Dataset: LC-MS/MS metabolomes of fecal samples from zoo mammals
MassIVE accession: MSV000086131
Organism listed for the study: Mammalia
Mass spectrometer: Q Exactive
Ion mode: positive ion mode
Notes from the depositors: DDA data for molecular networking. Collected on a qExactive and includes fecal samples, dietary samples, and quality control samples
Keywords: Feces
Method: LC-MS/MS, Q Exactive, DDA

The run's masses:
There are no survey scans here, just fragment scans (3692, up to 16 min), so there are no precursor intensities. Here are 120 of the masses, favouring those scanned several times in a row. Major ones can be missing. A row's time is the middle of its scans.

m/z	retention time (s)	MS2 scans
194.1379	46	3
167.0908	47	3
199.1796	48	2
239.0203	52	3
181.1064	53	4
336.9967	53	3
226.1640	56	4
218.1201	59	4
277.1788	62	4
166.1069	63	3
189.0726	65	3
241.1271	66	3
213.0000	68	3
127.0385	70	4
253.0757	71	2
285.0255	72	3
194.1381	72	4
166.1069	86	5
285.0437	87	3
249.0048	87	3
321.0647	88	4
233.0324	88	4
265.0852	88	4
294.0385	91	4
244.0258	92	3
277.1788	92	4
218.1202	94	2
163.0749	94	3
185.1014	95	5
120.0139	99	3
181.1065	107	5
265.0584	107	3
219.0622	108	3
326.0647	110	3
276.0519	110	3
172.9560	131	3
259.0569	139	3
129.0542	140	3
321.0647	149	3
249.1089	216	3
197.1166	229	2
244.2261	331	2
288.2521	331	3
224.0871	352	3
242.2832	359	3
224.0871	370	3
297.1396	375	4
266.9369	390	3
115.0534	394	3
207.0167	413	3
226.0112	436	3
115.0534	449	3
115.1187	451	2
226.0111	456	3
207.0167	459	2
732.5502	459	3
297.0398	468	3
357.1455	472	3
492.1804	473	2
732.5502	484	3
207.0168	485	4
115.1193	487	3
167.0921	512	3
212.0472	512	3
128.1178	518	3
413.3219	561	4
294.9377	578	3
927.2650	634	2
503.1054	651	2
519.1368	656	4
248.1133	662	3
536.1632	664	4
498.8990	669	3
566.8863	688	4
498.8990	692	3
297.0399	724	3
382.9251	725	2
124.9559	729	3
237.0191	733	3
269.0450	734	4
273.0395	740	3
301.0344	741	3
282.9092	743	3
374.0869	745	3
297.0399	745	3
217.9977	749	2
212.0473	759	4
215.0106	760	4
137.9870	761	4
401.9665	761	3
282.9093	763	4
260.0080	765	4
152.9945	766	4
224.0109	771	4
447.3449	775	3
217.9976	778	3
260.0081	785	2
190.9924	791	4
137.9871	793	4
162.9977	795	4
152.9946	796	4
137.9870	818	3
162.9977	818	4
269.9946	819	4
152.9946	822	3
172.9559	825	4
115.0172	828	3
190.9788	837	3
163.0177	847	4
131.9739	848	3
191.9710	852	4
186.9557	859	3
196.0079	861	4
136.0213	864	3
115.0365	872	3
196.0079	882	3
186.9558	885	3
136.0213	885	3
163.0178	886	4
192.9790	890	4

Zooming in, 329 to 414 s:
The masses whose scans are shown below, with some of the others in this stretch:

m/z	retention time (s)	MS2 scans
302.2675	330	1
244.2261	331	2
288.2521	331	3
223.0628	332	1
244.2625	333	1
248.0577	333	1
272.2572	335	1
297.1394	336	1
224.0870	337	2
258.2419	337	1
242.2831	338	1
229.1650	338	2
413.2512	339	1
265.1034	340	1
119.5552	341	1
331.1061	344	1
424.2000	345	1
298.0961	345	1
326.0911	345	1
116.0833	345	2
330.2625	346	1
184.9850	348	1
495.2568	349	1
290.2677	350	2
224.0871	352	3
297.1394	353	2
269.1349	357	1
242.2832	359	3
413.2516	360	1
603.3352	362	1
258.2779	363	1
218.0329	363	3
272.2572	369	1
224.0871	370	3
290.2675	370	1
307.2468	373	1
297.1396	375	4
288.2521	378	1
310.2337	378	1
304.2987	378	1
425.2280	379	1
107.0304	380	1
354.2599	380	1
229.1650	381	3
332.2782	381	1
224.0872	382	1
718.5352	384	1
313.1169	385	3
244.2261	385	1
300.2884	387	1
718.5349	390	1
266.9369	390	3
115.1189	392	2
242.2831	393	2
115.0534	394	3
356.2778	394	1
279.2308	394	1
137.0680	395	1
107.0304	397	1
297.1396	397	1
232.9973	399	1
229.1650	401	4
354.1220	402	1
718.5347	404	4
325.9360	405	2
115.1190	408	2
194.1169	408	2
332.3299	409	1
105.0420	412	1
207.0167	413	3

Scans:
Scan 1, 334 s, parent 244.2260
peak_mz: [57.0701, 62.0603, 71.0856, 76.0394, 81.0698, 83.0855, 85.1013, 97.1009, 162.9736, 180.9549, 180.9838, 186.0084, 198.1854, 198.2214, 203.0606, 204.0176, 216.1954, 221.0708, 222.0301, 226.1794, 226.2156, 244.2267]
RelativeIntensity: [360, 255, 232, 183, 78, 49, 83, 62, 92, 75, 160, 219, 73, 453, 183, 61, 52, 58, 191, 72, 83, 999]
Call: Lipid: NAE 12:0 (C14H29NO2, [M+H]+).
Fragment ions:
244.2267 C14H30NO2+ (precursor)
226.2156 C14H28NO+ (H2O lost)
216.1954 C12H26NO2+ (C2H4 lost)
198.2214 C13H28N+ (CH2O2 lost)
198.1854 C12H24NO+ (C2H6O lost)
97.1009 C7H13+ (C7H17NO2 lost)
85.1013 C6H13+ (C8H17NO2 lost)
83.0855 C6H11+ (C8H19NO2 lost)
81.0698 C6H9+
76.0394 C2H6NO2+ (C12H24 lost)
71.0856 C5H11+ (C9H19NO2 lost)
62.0603 C2H8NO+ (C12H22O lost)
57.0701 C4H9+ (C10H21NO2 lost)

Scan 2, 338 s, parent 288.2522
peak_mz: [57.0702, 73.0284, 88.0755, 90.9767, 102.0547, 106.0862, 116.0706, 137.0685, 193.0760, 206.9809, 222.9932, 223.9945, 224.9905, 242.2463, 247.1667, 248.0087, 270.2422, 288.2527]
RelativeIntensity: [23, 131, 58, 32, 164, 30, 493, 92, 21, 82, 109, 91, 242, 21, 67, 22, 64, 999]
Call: Likely formula C16H33NO3 ([M+H]+, ion C16H34NO3+). Estimated probability 0.92. Class: Carboxylic acids and derivatives.
Possible structures for C16H33NO3 [M+H]+ (probability):
2-(dodecylamino)-3-hydroxybutanoic acid, CCCCCCCCCCCCNC(C(=O)O)C(C)O: 11%
Lauryl diethanolamide, CCCCCCCCCCCC(=O)N(CCO)CCO: 8%
not listed: 81%
Fragment ions:
288.2527 C16H34NO3+ (precursor)
270.2422 C16H32NO2+ (H2O lost)
116.0706 C5H10NO2+ (C11H24O lost)
106.0862 C4H12NO2+ (C12H22O lost)
102.0547 C4H8NO2+ (C12H26O lost)
88.0755 C4H10NO+
73.0284 C3H5O2+
57.0702 C4H9+

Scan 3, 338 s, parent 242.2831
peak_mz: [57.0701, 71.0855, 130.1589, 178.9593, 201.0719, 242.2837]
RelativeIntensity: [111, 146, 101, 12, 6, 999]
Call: Ion formula C16H36N+; adduct and structure open. Estimated probability 1.00. Class: Organonitrogen compounds.
Fragment ions:
242.2837 C16H36N+ (precursor)
130.1589 C8H20N+ (C8H16 lost)
71.0855 C5H11+ (C11H25N lost)
57.0701 C4H9+ (C12H27N lost)

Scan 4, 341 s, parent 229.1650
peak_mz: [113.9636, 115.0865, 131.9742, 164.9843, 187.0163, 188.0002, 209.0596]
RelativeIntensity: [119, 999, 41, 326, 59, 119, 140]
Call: Ion formula C10H21N4O2+; adduct and structure open. Estimated probability 0.99.
Fragment ions:
115.0865 C5H11N2O+ (C5H10N2O lost)

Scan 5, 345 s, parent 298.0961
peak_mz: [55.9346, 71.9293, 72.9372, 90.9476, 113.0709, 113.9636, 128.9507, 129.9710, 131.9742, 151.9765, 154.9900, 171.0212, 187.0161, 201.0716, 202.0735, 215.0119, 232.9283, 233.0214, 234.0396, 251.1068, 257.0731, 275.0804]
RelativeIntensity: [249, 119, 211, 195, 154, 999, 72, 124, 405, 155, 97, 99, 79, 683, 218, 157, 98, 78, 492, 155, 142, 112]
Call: Likely metal adduct ion. Estimated probability 0.55.

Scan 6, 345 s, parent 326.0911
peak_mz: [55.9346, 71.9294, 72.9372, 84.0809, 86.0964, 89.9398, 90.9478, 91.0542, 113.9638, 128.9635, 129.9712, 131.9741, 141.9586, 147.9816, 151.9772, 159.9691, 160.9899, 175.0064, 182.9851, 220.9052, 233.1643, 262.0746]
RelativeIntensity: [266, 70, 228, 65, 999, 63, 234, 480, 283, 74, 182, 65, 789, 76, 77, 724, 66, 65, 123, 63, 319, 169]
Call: By mass alone: 91.0542 C7H7+, 86.0964 C5H12N+, 84.0809 C5H10N+. Possible markers: 91.0542 (benzyl or tropylium), 86.0964 (leucine or isoleucine immonium). No formula scored well. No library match.

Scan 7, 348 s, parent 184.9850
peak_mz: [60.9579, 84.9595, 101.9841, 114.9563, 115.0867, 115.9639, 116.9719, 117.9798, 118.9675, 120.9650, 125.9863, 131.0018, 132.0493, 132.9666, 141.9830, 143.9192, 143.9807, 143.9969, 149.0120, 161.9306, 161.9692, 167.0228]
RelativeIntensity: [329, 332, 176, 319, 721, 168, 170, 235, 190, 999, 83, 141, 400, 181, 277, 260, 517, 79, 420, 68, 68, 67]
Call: Likely inorganic or metal-containing ion. Estimated probability 0.80.

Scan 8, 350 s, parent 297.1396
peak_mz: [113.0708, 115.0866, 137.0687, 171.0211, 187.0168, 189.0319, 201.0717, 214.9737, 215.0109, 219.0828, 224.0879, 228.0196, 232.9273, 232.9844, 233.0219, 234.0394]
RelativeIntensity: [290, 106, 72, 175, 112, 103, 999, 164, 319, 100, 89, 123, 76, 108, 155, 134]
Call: By mass alone: 115.0866 C5H11N2O+, 113.0708 C5H9N2O+. No formula scored well. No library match.

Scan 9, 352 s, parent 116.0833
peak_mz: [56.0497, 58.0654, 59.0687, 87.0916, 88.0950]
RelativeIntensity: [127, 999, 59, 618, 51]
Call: By mass alone: 58.0654 C3H8N+, 56.0497 C3H6N+. No formula scored well. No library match.

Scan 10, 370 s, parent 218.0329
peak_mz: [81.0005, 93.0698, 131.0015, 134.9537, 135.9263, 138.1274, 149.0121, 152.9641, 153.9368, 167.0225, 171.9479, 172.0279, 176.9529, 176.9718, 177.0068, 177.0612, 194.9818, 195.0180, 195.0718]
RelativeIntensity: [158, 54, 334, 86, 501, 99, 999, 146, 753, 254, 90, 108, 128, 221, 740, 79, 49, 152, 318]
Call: Neutral losses: CH2O2 to 172.0279. No formula scored well. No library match.

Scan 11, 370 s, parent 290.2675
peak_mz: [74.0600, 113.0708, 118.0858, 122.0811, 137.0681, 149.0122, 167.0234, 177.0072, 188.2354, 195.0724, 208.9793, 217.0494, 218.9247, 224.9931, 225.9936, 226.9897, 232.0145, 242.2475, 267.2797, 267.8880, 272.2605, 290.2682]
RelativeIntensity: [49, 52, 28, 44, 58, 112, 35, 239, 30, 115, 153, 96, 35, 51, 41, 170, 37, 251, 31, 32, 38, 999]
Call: Best ion formula, uncertain: C16H36NO3+.

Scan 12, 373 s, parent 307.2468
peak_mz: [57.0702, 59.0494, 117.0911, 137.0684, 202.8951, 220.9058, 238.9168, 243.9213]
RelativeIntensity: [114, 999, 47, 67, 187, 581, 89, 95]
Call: Best ion formula, uncertain: C16H35O5+. The call may need more than this one scan. Estimated probability 0.73.
Possible structures for C16H34O5 [M+H]+ (probability):
CCCCCCCCOCCOCCOCCOCCO: 13%
not listed: 87%
Fragment ions:
117.0911 C6H13O2+ (C10H22O3 lost)
59.0494 C3H7O+
57.0702 C4H9+

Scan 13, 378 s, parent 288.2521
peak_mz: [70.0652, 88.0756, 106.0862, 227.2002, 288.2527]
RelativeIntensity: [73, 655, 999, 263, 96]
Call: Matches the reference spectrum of Lauryl diethanolamide. Formula C16H33NO3, ion [M+H]+, structure C(CO)N(CCO)C(=O)CCCCCCCCCCC. Chain, branch and double-bond positions are not determined.
Fragment ions:
288.2527 C16H34NO3+ (precursor)
227.2002 C14H27O2+ (C2H7NO lost)
106.0862 C4H12NO2+ (C12H22O lost)
88.0756 C4H10NO+
70.0652 C4H8N+

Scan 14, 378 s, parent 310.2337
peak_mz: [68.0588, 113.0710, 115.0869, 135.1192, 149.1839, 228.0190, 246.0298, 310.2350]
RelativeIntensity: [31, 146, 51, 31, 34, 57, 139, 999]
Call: Comes out with scan 13, and together they fit one molecule, C16H33NO3, as [M+H]+ there and [M+Na]+ here. That would make the ion C16H33NNaO3+.

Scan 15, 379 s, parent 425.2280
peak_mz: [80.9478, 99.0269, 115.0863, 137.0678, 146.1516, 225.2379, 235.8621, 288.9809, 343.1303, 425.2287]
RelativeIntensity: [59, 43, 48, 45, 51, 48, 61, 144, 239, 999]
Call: Best ion formula, uncertain: C24H34NaO5+. A better scan would help confirm this.

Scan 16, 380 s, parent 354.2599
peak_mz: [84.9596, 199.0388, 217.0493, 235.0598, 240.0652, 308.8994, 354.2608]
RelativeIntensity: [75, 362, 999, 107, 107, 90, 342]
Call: Best ion formula, uncertain: C18H37NNaO4+. This ion alone may not settle the call. Much of the strong signal is not assigned to this ion.

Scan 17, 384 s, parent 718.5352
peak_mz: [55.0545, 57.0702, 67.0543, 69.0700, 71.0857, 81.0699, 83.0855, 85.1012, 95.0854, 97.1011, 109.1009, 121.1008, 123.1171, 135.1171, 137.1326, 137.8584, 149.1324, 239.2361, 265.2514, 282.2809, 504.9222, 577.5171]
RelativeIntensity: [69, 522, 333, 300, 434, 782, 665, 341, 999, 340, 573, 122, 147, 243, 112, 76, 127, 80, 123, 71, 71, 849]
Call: Ion formula C39H77NO8P+; adduct and structure open. Estimated probability 1.00. Class: Glycerophospholipids.
Fragment ions:
577.5171 C37H69O4+ (C2H8NO4P lost)
239.2361 C16H31O+
149.1324 C11H17+
137.1326 C10H17+
135.1171 C10H15+
123.1171 C9H15+
121.1008 C9H13+
109.1009 C8H13+
97.1011 C7H13+
95.0854 C7H11+
85.1012 C6H13+
83.0855 C6H11+
81.0699 C6H9+
71.0857 C5H11+
69.0700 C5H9+
67.0543 C5H7+
57.0702 C4H9+
55.0545 C4H7+

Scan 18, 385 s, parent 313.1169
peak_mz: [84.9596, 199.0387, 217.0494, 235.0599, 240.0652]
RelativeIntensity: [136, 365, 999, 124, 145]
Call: Ion C17H17N2O4+; neutral C17H16N2O4, RDBE 11; structure open.
Fragment ions:
240.0652 C14H10NO3+ (C3H7NO lost)
217.0494 C12H9O4+ (C5H8N2 lost)
199.0387 C12H7O3+ (C5H10N2O lost)

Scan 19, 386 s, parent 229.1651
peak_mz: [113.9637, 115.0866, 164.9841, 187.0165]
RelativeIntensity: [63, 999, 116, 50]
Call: Ion formula C10H21N4O2+; adduct and structure open. Estimated probability 0.99.
Fragment ions:
115.0866 C5H11N2O+ (C5H10N2O lost)

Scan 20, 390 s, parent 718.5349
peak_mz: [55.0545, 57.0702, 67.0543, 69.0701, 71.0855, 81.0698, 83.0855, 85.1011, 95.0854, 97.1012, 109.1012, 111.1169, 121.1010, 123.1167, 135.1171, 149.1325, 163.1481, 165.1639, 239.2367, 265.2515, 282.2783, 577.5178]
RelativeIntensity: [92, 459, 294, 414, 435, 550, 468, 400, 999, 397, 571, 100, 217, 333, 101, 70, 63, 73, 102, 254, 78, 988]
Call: [M+H]+ of PE 34:1, C39H76NO8P (rule-based lipid annotation). Only the total of carbons and double bonds is known.
Fragment ions:
577.5178 C37H69O4+ (C2H8NO4P lost)
282.2783 C18H36NO+
265.2515 C18H33O+
239.2367 C16H31O+
165.1639 C12H21+
163.1481 C12H19+
149.1325 C11H17+
135.1171 C10H15+
123.1167 C9H15+
121.1010 C9H13+
111.1169 C8H15+
109.1012 C8H13+
97.1012 C7H13+
95.0854 C7H11+
85.1011 C6H13+
83.0855 C6H11+
81.0698 C6H9+
71.0855 C5H11+
69.0701 C5H9+
67.0543 C5H7+
57.0702 C4H9+
55.0545 C4H7+

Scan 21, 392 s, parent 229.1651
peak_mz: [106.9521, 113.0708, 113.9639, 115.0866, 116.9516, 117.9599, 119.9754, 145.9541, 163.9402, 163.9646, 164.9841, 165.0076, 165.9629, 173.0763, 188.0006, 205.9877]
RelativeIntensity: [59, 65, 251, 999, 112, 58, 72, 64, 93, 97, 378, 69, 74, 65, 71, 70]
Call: Ion formula C10H21N4O2+; adduct and structure open. Estimated probability 0.99.
Fragment ions:
115.0866 C5H11N2O+ (C5H10N2O lost)
113.0708 C5H9N2O+ (C5H12N2O lost)

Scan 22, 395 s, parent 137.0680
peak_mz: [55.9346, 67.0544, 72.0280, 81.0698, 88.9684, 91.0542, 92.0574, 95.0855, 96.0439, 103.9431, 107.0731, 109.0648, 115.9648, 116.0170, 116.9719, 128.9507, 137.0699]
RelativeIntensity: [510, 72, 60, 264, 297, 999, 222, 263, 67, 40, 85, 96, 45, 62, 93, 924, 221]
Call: Ion formula C5H10N2NaO+; adduct and structure open. This ion alone may not settle the call.

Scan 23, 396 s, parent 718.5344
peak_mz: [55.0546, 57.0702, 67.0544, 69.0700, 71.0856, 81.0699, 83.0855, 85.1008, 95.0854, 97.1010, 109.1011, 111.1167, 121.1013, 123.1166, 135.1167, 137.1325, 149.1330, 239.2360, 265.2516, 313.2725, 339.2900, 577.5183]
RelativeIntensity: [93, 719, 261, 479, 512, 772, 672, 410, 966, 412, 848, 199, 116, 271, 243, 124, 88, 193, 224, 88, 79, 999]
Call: Lipid: PE 34:1 (C39H76NO8P, [M+H]+). Sum composition; the individual chains are not resolved.
Fragment ions:
577.5183 C37H69O4+ (C2H8NO4P lost)
339.2900 C21H39O3+
265.2516 C18H33O+
239.2360 C16H31O+
149.1330 C11H17+
137.1325 C10H17+
135.1167 C10H15+
123.1166 C9H15+
121.1013 C9H13+
111.1167 C8H15+
109.1011 C8H13+
97.1010 C7H13+
95.0854 C7H11+
85.1008 C6H13+
83.0855 C6H11+
81.0699 C6H9+
71.0856 C5H11+
69.0700 C5H9+
67.0544 C5H7+
57.0702 C4H9+
55.0546 C4H7+

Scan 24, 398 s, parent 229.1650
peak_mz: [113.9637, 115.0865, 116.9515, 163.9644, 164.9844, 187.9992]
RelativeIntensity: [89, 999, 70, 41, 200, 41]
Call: Ion formula C10H21N4O2+; adduct and structure open. Estimated probability 0.99.
Fragment ions:
115.0865 C5H11N2O+ (C5H10N2O lost)

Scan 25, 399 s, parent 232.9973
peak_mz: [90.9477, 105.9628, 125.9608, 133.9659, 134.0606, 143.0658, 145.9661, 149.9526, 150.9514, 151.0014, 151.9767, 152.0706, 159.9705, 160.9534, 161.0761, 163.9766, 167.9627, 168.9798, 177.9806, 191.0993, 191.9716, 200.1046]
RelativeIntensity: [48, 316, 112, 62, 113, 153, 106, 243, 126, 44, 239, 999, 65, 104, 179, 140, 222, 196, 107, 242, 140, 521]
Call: Likely inorganic or metal-containing ion. Estimated probability 0.80.

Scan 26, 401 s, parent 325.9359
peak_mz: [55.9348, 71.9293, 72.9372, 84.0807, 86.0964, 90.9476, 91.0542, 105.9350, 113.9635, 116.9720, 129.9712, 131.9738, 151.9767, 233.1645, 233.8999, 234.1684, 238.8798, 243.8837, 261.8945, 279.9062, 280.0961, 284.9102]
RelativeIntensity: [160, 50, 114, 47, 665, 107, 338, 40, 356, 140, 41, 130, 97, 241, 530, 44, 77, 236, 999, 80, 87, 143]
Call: By mass alone: 91.0542 C7H7+, 86.0964 C5H12N+. Possible markers: 91.0542 (benzyl or tropylium), 86.0964 (leucine or isoleucine immonium). No formula scored well. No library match.

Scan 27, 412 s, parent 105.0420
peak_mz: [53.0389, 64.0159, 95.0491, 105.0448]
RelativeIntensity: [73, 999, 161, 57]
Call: By mass alone: 53.0389 C4H5+. No formula scored well. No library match.

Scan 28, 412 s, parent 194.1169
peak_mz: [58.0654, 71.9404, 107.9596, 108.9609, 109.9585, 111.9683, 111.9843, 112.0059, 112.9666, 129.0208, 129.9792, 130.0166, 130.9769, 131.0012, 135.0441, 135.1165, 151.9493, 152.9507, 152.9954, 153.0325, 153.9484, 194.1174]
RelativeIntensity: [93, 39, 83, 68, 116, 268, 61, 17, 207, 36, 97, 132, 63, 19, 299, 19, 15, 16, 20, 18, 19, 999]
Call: Best ion formula, uncertain: C11H16NO2+.

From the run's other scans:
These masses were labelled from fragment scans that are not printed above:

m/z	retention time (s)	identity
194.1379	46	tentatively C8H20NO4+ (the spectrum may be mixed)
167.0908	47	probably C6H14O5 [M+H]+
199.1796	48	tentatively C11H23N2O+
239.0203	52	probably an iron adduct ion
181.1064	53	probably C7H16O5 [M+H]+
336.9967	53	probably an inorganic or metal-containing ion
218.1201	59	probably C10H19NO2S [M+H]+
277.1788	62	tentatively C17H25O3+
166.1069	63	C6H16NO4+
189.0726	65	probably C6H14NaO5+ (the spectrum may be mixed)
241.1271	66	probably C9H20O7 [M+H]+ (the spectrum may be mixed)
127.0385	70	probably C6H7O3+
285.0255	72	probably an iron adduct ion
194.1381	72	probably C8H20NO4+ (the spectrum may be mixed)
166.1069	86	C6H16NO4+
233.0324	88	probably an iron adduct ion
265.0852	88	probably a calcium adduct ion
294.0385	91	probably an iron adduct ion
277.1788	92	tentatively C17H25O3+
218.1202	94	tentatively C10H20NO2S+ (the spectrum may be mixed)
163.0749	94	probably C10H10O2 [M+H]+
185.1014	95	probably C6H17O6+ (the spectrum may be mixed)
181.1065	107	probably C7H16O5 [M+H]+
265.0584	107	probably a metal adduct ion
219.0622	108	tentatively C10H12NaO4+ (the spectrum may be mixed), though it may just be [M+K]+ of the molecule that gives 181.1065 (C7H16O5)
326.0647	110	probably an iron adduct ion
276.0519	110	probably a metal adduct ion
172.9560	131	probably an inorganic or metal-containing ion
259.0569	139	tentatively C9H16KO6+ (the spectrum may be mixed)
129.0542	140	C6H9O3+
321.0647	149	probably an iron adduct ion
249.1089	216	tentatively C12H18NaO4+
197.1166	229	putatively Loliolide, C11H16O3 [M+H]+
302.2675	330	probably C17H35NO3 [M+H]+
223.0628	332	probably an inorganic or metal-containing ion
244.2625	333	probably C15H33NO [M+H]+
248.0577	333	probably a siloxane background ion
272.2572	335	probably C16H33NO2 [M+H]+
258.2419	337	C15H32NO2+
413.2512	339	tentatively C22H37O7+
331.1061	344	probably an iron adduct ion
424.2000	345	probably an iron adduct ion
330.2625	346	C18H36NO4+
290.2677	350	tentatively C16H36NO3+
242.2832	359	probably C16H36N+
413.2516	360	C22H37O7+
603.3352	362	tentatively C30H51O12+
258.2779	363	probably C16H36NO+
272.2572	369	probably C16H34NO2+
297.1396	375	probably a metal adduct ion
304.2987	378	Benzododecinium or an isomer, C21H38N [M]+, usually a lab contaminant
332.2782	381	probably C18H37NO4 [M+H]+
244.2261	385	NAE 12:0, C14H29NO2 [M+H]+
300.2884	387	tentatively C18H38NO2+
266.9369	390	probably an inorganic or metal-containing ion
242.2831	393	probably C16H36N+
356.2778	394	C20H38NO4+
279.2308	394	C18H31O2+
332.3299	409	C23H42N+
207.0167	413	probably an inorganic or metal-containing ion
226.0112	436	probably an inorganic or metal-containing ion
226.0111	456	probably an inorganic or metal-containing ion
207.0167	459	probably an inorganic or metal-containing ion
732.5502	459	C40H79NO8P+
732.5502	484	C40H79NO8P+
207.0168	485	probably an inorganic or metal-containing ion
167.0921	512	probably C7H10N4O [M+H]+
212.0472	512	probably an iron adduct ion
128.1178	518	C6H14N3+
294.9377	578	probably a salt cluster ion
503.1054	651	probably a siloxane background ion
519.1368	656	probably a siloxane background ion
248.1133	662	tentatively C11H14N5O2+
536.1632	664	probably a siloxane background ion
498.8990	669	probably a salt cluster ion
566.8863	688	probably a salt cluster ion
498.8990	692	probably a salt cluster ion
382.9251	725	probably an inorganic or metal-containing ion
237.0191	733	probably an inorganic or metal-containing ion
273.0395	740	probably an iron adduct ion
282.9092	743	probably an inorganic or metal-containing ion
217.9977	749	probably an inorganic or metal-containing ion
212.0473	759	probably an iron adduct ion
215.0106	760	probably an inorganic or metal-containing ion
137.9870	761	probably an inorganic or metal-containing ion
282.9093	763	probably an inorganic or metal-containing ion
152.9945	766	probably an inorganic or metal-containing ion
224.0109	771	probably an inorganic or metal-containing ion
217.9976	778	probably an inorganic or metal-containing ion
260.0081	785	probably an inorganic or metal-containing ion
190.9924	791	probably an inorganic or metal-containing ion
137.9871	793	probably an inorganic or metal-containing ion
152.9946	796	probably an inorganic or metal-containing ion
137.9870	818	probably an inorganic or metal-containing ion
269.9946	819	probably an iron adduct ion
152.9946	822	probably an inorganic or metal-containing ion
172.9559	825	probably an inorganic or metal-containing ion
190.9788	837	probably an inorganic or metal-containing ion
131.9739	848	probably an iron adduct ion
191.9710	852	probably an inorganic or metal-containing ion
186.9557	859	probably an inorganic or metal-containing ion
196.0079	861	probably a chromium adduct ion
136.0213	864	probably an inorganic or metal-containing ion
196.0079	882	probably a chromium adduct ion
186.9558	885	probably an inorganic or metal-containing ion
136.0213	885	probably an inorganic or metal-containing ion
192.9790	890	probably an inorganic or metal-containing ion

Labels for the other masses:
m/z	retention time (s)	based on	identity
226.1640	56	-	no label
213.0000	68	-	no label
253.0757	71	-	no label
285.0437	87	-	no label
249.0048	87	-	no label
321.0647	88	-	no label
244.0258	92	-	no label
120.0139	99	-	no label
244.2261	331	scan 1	NAE 12:0, C14H29NO2 [M+H]+
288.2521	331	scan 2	probably C16H33NO3 [M+H]+
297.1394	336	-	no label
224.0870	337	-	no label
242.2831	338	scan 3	C16H36N+
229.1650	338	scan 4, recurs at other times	C10H21N4O2+ (perhaps background, or a peak's tail)
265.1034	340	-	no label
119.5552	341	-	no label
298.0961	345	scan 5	probably a metal adduct ion
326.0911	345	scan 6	no label
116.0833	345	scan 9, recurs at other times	no label (perhaps background, or a peak's tail)
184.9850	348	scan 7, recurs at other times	probably an inorganic or metal-containing ion (perhaps background, or a peak's tail)
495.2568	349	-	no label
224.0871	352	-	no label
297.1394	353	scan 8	no label
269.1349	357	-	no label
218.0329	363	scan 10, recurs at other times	no label (perhaps background, or a peak's tail)
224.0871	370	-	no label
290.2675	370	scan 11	tentatively C16H36NO3+
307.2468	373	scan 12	tentatively C16H35O5+
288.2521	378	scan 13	putatively Lauryl diethanolamide or an isomer, C16H33NO3 [M+H]+, usually a lab contaminant
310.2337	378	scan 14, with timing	probably [M+Na]+ of the molecule that gives 288.2521 (putatively Lauryl diethanolamide or an isomer), usually a lab contaminant
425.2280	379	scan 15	tentatively C24H34NaO5+
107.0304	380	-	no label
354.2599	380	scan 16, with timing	probably [M+Na]+ of the molecule that gives 332.2782 (C18H37NO4)
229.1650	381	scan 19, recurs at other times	C10H21N4O2+ (perhaps background, or a peak's tail)
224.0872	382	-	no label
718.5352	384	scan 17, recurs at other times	C39H77NO8P+ (perhaps background, or a peak's tail)
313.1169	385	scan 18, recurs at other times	C17H17N2O4+ (perhaps background, or a peak's tail)
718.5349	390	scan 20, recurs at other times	PE 34:1, C39H76NO8P [M+H]+ (perhaps background, or a peak's tail)
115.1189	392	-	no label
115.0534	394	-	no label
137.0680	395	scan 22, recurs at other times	probably C5H10N2NaO+ (perhaps background, or a peak's tail)
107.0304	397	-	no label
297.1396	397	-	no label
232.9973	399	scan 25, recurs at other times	probably an inorganic or metal-containing ion (perhaps background, or a peak's tail)
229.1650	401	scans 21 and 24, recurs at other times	C10H21N4O2+ (perhaps background, or a peak's tail)
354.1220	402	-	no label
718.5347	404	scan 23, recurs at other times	PE 34:1, C39H76NO8P [M+H]+ (perhaps background, or a peak's tail)
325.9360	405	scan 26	no label
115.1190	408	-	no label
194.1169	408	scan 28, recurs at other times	tentatively C11H16NO2+ (perhaps background, or a peak's tail)
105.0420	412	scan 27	no label
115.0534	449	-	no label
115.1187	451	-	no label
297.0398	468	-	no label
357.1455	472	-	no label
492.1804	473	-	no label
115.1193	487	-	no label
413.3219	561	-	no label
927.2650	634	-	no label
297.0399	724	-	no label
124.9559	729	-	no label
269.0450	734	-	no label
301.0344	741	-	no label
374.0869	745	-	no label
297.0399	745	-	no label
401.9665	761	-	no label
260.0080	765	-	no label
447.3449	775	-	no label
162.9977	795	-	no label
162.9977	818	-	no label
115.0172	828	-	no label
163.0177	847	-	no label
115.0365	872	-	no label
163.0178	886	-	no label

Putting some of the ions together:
- At 378 s, 2 masses probably come from one molecule, putatively Lauryl diethanolamide or an isomer (C16H33NO3), usually a lab contaminant: 288.2521 [M+H]+ and 310.2337 [M+Na]+.
- At 381 s, 2 masses probably come from one molecule, C18H37NO4: 332.2782 [M+H]+ and 354.2599 [M+Na]+.